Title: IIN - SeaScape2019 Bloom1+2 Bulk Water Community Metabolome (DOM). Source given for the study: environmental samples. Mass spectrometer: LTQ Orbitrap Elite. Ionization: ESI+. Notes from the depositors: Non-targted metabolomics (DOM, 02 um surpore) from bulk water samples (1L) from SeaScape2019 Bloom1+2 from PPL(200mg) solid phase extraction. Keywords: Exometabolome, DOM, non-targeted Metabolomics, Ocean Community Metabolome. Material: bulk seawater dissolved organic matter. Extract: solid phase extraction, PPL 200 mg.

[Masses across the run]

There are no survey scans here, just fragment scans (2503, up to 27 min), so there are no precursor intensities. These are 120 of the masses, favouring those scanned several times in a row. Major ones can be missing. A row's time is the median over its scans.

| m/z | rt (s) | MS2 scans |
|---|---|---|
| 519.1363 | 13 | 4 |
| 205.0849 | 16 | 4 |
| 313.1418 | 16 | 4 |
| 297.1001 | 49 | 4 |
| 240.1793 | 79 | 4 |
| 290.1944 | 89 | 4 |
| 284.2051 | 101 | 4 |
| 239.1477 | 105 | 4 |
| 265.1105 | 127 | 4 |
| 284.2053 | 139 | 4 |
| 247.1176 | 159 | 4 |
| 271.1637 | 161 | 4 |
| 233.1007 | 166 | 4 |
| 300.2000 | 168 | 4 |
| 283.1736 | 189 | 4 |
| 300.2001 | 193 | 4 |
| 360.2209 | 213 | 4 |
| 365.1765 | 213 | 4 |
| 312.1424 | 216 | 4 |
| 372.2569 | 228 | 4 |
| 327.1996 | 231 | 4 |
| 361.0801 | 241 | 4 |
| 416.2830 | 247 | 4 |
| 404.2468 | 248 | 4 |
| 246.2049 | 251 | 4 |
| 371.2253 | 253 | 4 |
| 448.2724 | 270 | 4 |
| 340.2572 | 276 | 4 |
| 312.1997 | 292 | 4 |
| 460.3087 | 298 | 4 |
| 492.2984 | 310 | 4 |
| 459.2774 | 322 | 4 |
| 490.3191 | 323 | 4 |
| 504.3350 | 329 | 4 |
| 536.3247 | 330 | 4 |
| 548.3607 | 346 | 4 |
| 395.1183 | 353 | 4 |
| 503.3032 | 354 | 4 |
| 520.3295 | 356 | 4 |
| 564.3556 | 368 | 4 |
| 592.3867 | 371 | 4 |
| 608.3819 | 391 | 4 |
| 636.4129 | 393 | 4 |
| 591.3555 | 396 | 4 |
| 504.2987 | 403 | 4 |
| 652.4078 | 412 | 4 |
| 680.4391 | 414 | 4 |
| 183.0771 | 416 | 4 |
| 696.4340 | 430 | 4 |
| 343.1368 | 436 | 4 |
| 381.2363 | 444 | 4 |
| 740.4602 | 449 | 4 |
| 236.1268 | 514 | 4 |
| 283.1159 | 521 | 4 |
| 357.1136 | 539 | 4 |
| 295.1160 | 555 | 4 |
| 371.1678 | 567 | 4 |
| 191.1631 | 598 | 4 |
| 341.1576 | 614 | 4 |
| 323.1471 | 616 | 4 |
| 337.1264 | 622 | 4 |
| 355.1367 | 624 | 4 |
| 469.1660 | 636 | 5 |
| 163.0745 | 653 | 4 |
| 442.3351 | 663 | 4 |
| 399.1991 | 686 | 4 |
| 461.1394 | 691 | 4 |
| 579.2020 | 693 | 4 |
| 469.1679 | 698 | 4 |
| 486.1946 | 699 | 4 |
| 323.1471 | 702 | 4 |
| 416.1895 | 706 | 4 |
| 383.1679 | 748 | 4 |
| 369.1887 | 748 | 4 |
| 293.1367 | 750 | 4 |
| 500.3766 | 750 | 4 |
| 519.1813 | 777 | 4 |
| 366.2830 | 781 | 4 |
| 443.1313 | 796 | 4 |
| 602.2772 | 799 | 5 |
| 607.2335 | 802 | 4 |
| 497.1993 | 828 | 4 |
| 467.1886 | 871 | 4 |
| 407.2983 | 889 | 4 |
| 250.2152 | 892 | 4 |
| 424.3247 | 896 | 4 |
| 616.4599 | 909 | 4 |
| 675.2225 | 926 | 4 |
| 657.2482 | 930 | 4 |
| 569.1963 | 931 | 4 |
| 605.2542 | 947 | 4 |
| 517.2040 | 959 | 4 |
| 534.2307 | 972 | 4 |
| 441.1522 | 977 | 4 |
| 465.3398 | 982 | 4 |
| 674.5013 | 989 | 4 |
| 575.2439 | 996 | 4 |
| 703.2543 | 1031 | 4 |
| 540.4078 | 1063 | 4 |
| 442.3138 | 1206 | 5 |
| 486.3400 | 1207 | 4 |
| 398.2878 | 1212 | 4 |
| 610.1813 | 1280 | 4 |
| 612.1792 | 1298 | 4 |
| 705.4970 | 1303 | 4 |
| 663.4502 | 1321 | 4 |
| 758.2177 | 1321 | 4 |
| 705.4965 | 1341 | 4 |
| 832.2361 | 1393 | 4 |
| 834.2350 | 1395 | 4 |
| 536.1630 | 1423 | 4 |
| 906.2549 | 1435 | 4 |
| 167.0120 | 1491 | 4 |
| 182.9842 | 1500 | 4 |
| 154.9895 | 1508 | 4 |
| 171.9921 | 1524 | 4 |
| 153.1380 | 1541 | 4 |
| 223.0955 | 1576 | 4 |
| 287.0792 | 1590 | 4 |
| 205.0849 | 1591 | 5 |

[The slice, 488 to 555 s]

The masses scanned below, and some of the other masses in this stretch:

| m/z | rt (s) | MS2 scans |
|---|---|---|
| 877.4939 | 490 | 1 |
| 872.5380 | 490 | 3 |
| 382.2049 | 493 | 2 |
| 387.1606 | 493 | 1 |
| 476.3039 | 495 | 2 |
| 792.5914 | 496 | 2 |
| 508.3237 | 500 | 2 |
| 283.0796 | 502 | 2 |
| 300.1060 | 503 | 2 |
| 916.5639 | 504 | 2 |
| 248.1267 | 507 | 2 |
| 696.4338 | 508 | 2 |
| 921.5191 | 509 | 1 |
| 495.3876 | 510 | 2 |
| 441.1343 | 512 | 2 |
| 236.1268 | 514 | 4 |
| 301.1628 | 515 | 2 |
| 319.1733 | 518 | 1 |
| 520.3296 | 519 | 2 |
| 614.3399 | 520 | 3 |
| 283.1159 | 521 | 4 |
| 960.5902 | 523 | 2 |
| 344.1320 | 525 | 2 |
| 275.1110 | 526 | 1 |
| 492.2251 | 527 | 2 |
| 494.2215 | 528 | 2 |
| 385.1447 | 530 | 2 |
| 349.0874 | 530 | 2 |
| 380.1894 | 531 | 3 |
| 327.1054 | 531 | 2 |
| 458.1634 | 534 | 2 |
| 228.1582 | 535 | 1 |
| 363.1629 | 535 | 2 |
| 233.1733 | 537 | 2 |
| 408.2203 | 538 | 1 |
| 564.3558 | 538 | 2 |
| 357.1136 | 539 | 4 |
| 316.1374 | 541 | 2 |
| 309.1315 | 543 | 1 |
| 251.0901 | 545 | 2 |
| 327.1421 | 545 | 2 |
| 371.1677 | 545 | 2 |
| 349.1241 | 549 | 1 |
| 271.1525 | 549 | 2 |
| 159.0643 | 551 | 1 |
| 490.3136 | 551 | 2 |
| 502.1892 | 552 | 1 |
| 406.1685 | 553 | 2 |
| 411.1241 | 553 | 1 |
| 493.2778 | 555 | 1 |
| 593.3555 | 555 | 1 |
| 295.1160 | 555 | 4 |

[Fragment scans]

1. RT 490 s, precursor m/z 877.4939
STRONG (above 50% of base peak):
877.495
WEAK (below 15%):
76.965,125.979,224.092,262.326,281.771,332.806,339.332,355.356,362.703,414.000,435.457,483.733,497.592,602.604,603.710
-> Tentative composition C38H78NaO20+. Another ion of the same compound would help confirm this.

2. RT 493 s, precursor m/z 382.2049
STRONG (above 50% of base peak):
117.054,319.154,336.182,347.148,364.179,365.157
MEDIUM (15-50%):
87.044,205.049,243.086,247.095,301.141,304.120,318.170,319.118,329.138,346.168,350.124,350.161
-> Tentative composition C16H32NO9+. This spectrum alone may not be enough to confirm it.

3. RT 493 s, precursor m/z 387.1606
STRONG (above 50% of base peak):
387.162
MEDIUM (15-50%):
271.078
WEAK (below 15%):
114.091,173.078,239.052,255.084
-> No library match. Tentative formulas, best first: C22H27O4S+ 0.52. Under C22H27O4S+: peaks explained: 271.078 C16H15O2S+, 255.084 C16H15OS+, 239.052 C15H11OS+.

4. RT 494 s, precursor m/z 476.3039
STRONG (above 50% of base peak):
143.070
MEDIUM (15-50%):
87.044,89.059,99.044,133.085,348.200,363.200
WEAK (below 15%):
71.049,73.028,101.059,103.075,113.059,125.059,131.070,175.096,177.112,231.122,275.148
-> Ion C20H46NO11+, likely [M+NH4]+ of C20H42O11; structure open.
Peak formulas, by exact mass:
- 71.049 C4H7O+
- 73.028 C3H5O2+
- 87.044 C4H7O2+
- 89.059 C4H9O2+
- 99.044 C5H7O2+
- 101.059 C5H9O2+
- 103.075 C5H11O2+
- 113.059 C6H9O2+
- 125.059 C7H9O2+
- 131.070 C6H11O3+
- 133.085 C6H13O3+
- 143.070 C7H11O3+
- 175.096 C8H15O4+
- 177.112 C8H17O4+
- 231.122 C11H19O5+
- 363.200 C17H31O8+
Structure candidates for C20H42O11 [M+NH4]+, most likely first:
- decaethylene glycol, OCCOCCOCCOCCOCCOCCOCCOCCOCCOCCO (0.12)
- other (0.88)

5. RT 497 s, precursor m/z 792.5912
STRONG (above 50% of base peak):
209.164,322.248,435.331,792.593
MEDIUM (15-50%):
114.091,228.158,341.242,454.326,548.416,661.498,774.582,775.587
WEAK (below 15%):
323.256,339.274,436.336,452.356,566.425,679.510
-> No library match. Formula: undetermined. Neutral losses: H2O to 774.582. Fragments with one fitting formula: 114.091 C6H12NO+.

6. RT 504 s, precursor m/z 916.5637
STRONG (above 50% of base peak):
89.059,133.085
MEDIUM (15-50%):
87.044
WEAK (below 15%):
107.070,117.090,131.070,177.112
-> Likely OCCOCCOCCOCCOCCOCCOCCOCCOCCOCCOCCOCCOCCOCCOCCOCCOCCOCCOCCOCCO (C40H82O21, [M+NH4]+).
Peak formulas, by exact mass:
- 87.044 C4H7O2+
- 89.059 C4H9O2+
- 107.070 C4H11O3+
- 117.090 C6H13O2+
- 131.070 C6H11O3+
- 133.085 C6H13O3+
- 177.112 C8H17O4+
Structure candidates for C40H82O21 [M+NH4]+, most likely first:
- OCCOCCOCCOCCOCCOCCOCCOCCOCCOCCOCCOCCOCCOCCOCCOCCOCCOCCOCCOCCO (0.77)
- other (0.23)

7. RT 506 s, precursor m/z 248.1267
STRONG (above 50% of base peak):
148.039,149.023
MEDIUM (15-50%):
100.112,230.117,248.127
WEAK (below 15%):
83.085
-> Likely 2-(cyclohexylcarbamoyl)benzoic acid, O=C(O)c1ccccc1C(=O)NC1CCCCC1 (C14H17NO3, [M+H]+).
Peak formulas, by exact mass:
- 83.085 C6H11+ loss of C8H7NO3
- 100.112 C6H14N+ loss of C8H4O3
- 148.039 C8H6NO2+ loss of C6H12O
- 149.023 C8H5O3+ loss of C6H13N
- 230.117 C14H16NO2+ loss of H2O
- 248.127 precursor
Structure candidates for C14H17NO3 [M+H]+, most likely first:
- 2-(cyclohexylcarbamoyl)benzoic acid, O=C(O)c1ccccc1C(=O)NC1CCCCC1 (0.76)
- other (0.24)

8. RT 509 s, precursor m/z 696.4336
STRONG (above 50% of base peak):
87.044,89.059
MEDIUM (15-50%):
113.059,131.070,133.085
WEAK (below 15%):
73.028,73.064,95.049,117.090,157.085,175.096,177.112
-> Tentatively HO-PEG15-OH, OCCOCCOCCOCCOCCOCCOCCOCCOCCOCCOCCOCCOCCOCCOCCO (C30H62O16, [M+NH4]+).
Peak formulas, by exact mass:
- 73.028 C3H5O2+
- 73.064 C4H9O+
- 87.044 C4H7O2+
- 89.059 C4H9O2+
- 95.049 C6H7O+
- 113.059 C6H9O2+
- 117.090 C6H13O2+
- 131.070 C6H11O3+
- 133.085 C6H13O3+
- 157.085 C8H13O3+
- 175.096 C8H15O4+
- 177.112 C8H17O4+
Structure candidates for C30H62O16 [M+NH4]+, most likely first:
- HO-PEG15-OH, OCCOCCOCCOCCOCCOCCOCCOCCOCCOCCOCCOCCOCCOCCOCCO (0.53)
- COC(COCCOCCOCCOCCOCCOCCOCCOCCOCCOCCOCCOCCOCCO)OC (in silico) (0.03)
- other (0.44)

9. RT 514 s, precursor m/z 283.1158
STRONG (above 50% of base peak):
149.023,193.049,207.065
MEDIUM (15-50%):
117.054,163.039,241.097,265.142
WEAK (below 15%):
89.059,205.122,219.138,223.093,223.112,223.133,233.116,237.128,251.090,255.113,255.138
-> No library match. Tentative formulas, best first: C14H19O6+ 0.83. The first would be C14H18O6 as [M+H]+. Under C14H19O6+: fragment formulas: 251.090 C13H15O5+, 207.065 C11H11O4+, 205.122 C13H17O2+, 193.049 C10H9O4+, 163.039 C9H7O3+, 149.023 C8H5O3+, 117.054 C5H9O3+, 89.059 C4H9O2+.

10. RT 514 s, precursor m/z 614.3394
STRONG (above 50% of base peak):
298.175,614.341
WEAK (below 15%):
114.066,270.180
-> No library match. Tentative formulas, best first: C33H48N3O8+ 0.32. Fragments with one fitting formula: 114.066 C4H8N3O+.

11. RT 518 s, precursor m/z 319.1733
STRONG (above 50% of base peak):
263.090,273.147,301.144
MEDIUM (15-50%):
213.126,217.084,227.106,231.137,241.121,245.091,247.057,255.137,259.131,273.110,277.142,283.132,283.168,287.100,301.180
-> Tentative composition C15H27O7+. Another ion of the same compound would help confirm this.

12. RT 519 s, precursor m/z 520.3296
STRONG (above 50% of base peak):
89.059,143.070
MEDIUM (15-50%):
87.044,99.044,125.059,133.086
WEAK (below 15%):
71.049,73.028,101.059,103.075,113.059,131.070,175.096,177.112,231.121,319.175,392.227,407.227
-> Ion C22H50NO12+, likely [M+NH4]+ of C22H46O12; structure open.
Peak formulas, by exact mass:
- 71.049 C4H7O+
- 73.028 C3H5O2+
- 87.044 C4H7O2+
- 89.059 C4H9O2+
- 99.044 C5H7O2+
- 101.059 C5H9O2+
- 103.075 C5H11O2+
- 113.059 C6H9O2+
- 125.059 C7H9O2+
- 131.070 C6H11O3+
- 133.086 C6H13O3+
- 143.070 C7H11O3+
- 175.096 C8H15O4+
- 177.112 C8H17O4+
- 231.121 C11H19O5+
- 407.227 C19H35O9+
Structure candidates for C22H46O12 [M+NH4]+, most likely first:
- undecaethylene glycol, OCCOCCOCCOCCOCCOCCOCCOCCOCCOCCOCCO (0.10)
- other (0.90)

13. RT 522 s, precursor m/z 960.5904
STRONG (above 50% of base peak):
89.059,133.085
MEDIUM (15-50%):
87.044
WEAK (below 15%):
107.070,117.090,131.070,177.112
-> Likely OCCOCCOCCOCCOCCOCCOCCOCCOCCOCCOCCOCCOCCOCCOCCOCCOCCOCCOCCOCCOCCO (C42H86O22, [M+NH4]+).
Peak formulas, by exact mass:
- 87.044 C4H7O2+
- 89.059 C4H9O2+
- 107.070 C4H11O3+
- 117.090 C6H13O2+
- 131.070 C6H11O3+
- 133.085 C6H13O3+
- 177.112 C8H17O4+
Structure candidates for C42H86O22 [M+NH4]+, most likely first:
- OCCOCCOCCOCCOCCOCCOCCOCCOCCOCCOCCOCCOCCOCCOCCOCCOCCOCCOCCOCCOCCO (0.77)
- other (0.23)

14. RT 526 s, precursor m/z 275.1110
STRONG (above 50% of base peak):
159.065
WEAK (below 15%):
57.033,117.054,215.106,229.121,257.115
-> Tentative composition C12H19O7+.
Peak formulas, by exact mass:
- 57.033 C3H5O+
- 117.054 C5H9O3+ loss of C7H10O4
- 159.065 C7H11O4+ loss of C5H8O3
Structure candidates for C12H18O7 [M+H]+, most likely first:
- 2,3-diacetyloxypropyl 4-oxopentanoate, CC(=O)CCC(=O)OCC(COC(C)=O)OC(C)=O (0.09)
- CC(=O)CCC(=O)OC(COC(C)=O)COC(C)=O (in silico) (0.08)
- other (0.83)

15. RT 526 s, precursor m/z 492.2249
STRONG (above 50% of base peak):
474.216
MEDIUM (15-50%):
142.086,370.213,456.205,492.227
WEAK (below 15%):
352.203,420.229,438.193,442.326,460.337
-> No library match. Tentative formulas, best first: C28H36ClNNaO3+ 0.09. Neutral losses: H2O to 474.216, 2 H2O to 456.205. Fragments with one fitting formula: 142.086 C7H12NO2+.

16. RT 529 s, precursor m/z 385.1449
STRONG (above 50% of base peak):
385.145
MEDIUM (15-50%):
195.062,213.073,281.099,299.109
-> Likely CC(O)CC(=O)OC(C)CC(=O)OC(C)CC(=O)OC(C)CC(=O)O (C16H26O9, [M+Na]+). Likely class: Carboxylic acids and derivatives.
Peak formulas, by exact mass:
- 195.062 C8H12NaO4+ loss of C8H14O5
- 213.073 C8H14NaO5+ loss of C8H12O4
- 281.099 C12H18NaO6+ loss of C4H8O3
- 299.109 C12H20NaO7+ loss of C4H6O2
- 385.145 precursor
Structure candidates for C16H26O9 [M+Na]+, most likely first:
- CC(O)CC(=O)OC(C)CC(=O)OC(C)CC(=O)OC(C)CC(=O)O (0.78)
- other (0.22)

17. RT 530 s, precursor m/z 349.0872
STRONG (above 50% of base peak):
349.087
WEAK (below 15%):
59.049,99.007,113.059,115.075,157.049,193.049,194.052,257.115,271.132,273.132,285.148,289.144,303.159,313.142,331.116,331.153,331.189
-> Composition C15H18NaO8+; not identified further. Another ion of the same compound would help confirm this.

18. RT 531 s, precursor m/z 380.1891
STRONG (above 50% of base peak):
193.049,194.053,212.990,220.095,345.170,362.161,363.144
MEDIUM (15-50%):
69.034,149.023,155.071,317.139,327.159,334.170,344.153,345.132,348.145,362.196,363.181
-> Comes out with scan 16, and together they fit one molecule, C16H26O9, as [M+Na]+ there and [M+NH4]+ here. The ion is then C16H30NO9+.

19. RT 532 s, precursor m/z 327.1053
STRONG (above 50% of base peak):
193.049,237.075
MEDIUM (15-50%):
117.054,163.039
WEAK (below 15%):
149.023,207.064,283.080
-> Ion C15H19O8+, likely [M+H]+ of C15H18O8; structure open. Likely class: Benzene and substituted derivatives.
Peak formulas, by exact mass:
- 117.054 C5H9O3+
- 149.023 C8H5O3+ loss of C7H14O5
- 163.039 C9H7O3+ loss of C6H12O5
- 193.049 C10H9O4+ loss of C5H10O4
- 207.064 C11H11O4+ loss of C4H8O4
- 237.075 C12H13O5+ loss of C3H6O3
- 283.080 C13H15O7+ loss of C2H4O

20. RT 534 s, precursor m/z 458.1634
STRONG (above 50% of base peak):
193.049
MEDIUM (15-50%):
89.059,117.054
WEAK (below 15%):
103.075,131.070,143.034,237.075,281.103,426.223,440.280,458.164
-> Ion C20H28NO11+, likely [M+NH4]+ of C20H24O11; structure open.
Peak formulas, by exact mass:
- 89.059 C4H9O2+
- 103.075 C5H11O2+
- 117.054 C5H9O3+
- 131.070 C6H11O3+
- 143.034 C6H7O4+
- 193.049 C10H9O4+
- 237.075 C12H13O5+
- 458.164 precursor

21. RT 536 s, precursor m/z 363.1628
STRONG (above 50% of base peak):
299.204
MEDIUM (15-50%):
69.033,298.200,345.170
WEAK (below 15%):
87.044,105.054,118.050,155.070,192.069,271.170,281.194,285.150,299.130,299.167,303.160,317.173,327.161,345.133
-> Composition C16H27O9+; not identified further. Another ion of the same compound would help confirm this. Some main peaks are unassigned, so the spectrum may be mixed.

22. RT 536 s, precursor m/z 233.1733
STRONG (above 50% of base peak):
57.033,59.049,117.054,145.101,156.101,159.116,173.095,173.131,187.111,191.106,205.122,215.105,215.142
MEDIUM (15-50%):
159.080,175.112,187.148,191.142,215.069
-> Ion C12H25O4+, likely [M+H]+ of C12H24O4; structure open.

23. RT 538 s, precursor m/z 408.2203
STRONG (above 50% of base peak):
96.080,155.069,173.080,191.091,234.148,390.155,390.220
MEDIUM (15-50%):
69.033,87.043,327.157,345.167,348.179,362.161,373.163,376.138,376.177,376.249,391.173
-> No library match. Formula: undetermined. Fragments with one fitting formula: 155.069 C8H11O3+, 96.080 C6H10N+, 87.043 C4H7O2+, 69.033 C4H5O+.

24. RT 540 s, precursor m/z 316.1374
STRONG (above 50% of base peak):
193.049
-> Composition C14H22NO7+; not identified further. A better scan would help confirm this. Some main peaks are unassigned, so the spectrum may be mixed.

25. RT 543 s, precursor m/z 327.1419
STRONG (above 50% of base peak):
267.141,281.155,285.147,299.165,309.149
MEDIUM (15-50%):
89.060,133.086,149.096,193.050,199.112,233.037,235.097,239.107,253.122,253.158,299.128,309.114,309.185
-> Composition C16H23O7+; not identified further. A better scan would help confirm this.

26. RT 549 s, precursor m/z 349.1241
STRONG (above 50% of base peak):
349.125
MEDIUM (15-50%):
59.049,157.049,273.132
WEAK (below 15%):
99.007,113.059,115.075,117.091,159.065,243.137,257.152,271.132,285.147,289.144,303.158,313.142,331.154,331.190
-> Tentative composition C16H22NaO7+.
Peak formulas, by exact mass:
- 59.049 C3H7O+
- 99.007 C4H3O3+
- 113.059 C6H9O2+
- 115.075 C6H11O2+
- 117.091 C6H13O2+
- 157.049 C7H9O4+ loss of C9H13NaO3
- 159.065 C7H11O4+ loss of C9H11NaO3
- 273.132 C13H21O6+ loss of C3HNaO
- 349.125 precursor

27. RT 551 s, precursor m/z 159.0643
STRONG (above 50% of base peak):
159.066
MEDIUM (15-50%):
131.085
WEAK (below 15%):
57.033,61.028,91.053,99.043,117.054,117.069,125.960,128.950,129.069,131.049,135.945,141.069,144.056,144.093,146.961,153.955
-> Ion C7H11O4+, likely [M+H]+ of C7H10O4; structure open.

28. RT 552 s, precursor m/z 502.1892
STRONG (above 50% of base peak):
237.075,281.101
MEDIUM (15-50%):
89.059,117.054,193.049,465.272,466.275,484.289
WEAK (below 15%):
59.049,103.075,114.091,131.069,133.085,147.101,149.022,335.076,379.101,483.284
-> Ion C22H32NO12+, likely [M+NH4]+ of C22H28O12; structure open.
Peak formulas, by exact mass:
- 59.049 C3H7O+
- 89.059 C4H9O2+
- 103.075 C5H11O2+
- 117.054 C5H9O3+
- 131.069 C6H11O3+
- 133.085 C6H13O3+
- 147.101 C7H15O3+
- 149.022 C8H5O3+
- 193.049 C10H9O4+
- 237.075 C12H13O5+
- 281.101 C14H17O6+

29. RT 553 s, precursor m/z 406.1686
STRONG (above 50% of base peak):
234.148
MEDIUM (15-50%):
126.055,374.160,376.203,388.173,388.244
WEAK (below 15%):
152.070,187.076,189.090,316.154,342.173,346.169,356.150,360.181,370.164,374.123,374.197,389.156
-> Tentative composition C17H28NO10+.

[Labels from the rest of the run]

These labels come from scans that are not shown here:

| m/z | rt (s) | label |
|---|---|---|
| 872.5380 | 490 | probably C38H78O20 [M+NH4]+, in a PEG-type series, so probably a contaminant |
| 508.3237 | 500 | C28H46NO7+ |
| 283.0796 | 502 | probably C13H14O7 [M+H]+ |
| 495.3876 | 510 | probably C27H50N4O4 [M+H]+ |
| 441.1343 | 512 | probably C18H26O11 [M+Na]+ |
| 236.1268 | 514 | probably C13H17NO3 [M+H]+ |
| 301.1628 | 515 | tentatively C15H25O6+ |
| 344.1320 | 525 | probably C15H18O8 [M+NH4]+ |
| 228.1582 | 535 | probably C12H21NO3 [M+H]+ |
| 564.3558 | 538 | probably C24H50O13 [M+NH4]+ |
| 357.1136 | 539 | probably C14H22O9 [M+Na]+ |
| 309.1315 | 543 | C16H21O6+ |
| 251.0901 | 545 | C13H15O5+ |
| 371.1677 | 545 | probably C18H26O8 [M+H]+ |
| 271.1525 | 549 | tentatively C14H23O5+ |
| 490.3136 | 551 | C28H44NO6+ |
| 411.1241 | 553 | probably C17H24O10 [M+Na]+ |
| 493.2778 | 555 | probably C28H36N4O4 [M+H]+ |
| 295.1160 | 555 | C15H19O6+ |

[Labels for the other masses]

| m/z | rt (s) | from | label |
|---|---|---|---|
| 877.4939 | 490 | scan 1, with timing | probably [M+Na]+ of the molecule that gives 872.5380 (C38H78O20), in a PEG-type series, so probably a contaminant |
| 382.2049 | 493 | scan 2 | tentatively C16H32NO9+ |
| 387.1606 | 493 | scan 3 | unknown |
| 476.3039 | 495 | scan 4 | probably C20H42O11 [M+NH4]+ |
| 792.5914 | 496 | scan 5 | unknown |
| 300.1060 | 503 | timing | probably [M+NH4]+ of the molecule that gives 283.0796 (C13H14O7) |
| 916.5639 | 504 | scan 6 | likely OCCOCCOCCOCCOCCOCCOCCOCCOCCOCCOCCOCCOCCOCCOCCOCCOCCOCCOCCOCCO, C40H82O21 [M+NH4]+, usually a lab contaminant |
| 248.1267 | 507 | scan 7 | likely 2-(cyclohexylcarbamoyl)benzoic acid, C14H17NO3 [M+H]+ |
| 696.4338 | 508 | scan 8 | tentatively HO-PEG15-OH, C30H62O16 [M+NH4]+, usually a lab contaminant |
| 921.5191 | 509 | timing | probably [M+Na]+ of the molecule that gives 916.5639 (C40H82O21), usually a lab contaminant |
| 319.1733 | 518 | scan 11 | tentatively C15H27O7+ |
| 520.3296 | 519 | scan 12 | probably C22H46O12 [M+NH4]+ |
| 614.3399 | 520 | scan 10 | unknown |
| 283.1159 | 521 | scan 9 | unknown |
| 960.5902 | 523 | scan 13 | likely OCCOCCOCCOCCOCCOCCOCCOCCOCCOCCOCCOCCOCCOCCOCCOCCOCCOCCOCCOCCOCCO, C42H86O22 [M+NH4]+, usually a lab contaminant |
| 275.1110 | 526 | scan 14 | tentatively C12H19O7+ |
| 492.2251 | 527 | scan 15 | unknown |
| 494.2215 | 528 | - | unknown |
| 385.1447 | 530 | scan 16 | likely CC(O)CC(=O)OC(C)CC(=O)OC(C)CC(=O)OC(C)CC(=O)O, C16H26O9 [M+Na]+ |
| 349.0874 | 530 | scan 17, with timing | probably [M+Na]+ of the molecule that gives 327.1054 (C15H18O8) |
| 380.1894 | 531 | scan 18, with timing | probably [M+NH4]+ of the molecule that gives 385.1447 (C16H26O9) |
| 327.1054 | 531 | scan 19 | probably C15H18O8 [M+H]+ |
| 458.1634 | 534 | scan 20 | probably C20H24O11 [M+NH4]+ |
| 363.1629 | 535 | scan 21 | probably C16H27O9+ (the spectrum may be mixed) |
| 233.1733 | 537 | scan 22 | probably C12H24O4 [M+H]+ |
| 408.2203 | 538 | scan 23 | unknown |
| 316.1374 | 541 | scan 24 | probably C14H22NO7+ (the spectrum may be mixed) |
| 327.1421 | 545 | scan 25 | probably C16H23O7+ |
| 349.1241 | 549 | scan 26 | tentatively C16H22NaO7+ |
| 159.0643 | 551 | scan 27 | probably C7H10O4 [M+H]+ |
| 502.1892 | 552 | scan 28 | probably C22H28O12 [M+NH4]+ |
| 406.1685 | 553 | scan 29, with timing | probably [M+NH4]+ of the molecule that gives 411.1241 (C17H24O10) |
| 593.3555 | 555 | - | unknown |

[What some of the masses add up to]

- At 490 s, 2 masses probably come from one molecule, C38H78O20, in a PEG-type series, so probably a contaminant: 872.5380 [M+NH4]+ and 877.4939 [M+Na]+.
- At 502 s, 2 masses probably come from one molecule, C13H14O7: 283.0796 [M+H]+ and 300.1060 [M+NH4]+.
- At 504 s, 2 masses probably come from one molecule, likely OCCOCCOCCOCCOCCOCCOCCOCCOCCOCCOCCOCCOCCOCCOCCOCCOCCOCCOCCOCCO (C40H82O21), usually a lab contaminant: 916.5639 [M+NH4]+ and 921.5191 [M+Na]+.
- At 530 s, 2 masses probably come from one molecule, likely CC(O)CC(=O)OC(C)CC(=O)OC(C)CC(=O)OC(C)CC(=O)O (C16H26O9): 385.1447 [M+Na]+ and 380.1894 [M+NH4]+.
- At 531 s, 2 masses probably come from one molecule, C15H18O8: 327.1054 [M+H]+ and 349.0874 [M+Na]+.
- At 553 s, 2 masses probably come from one molecule, C17H24O10: 411.1241 [M+Na]+ and 406.1685 [M+NH4]+.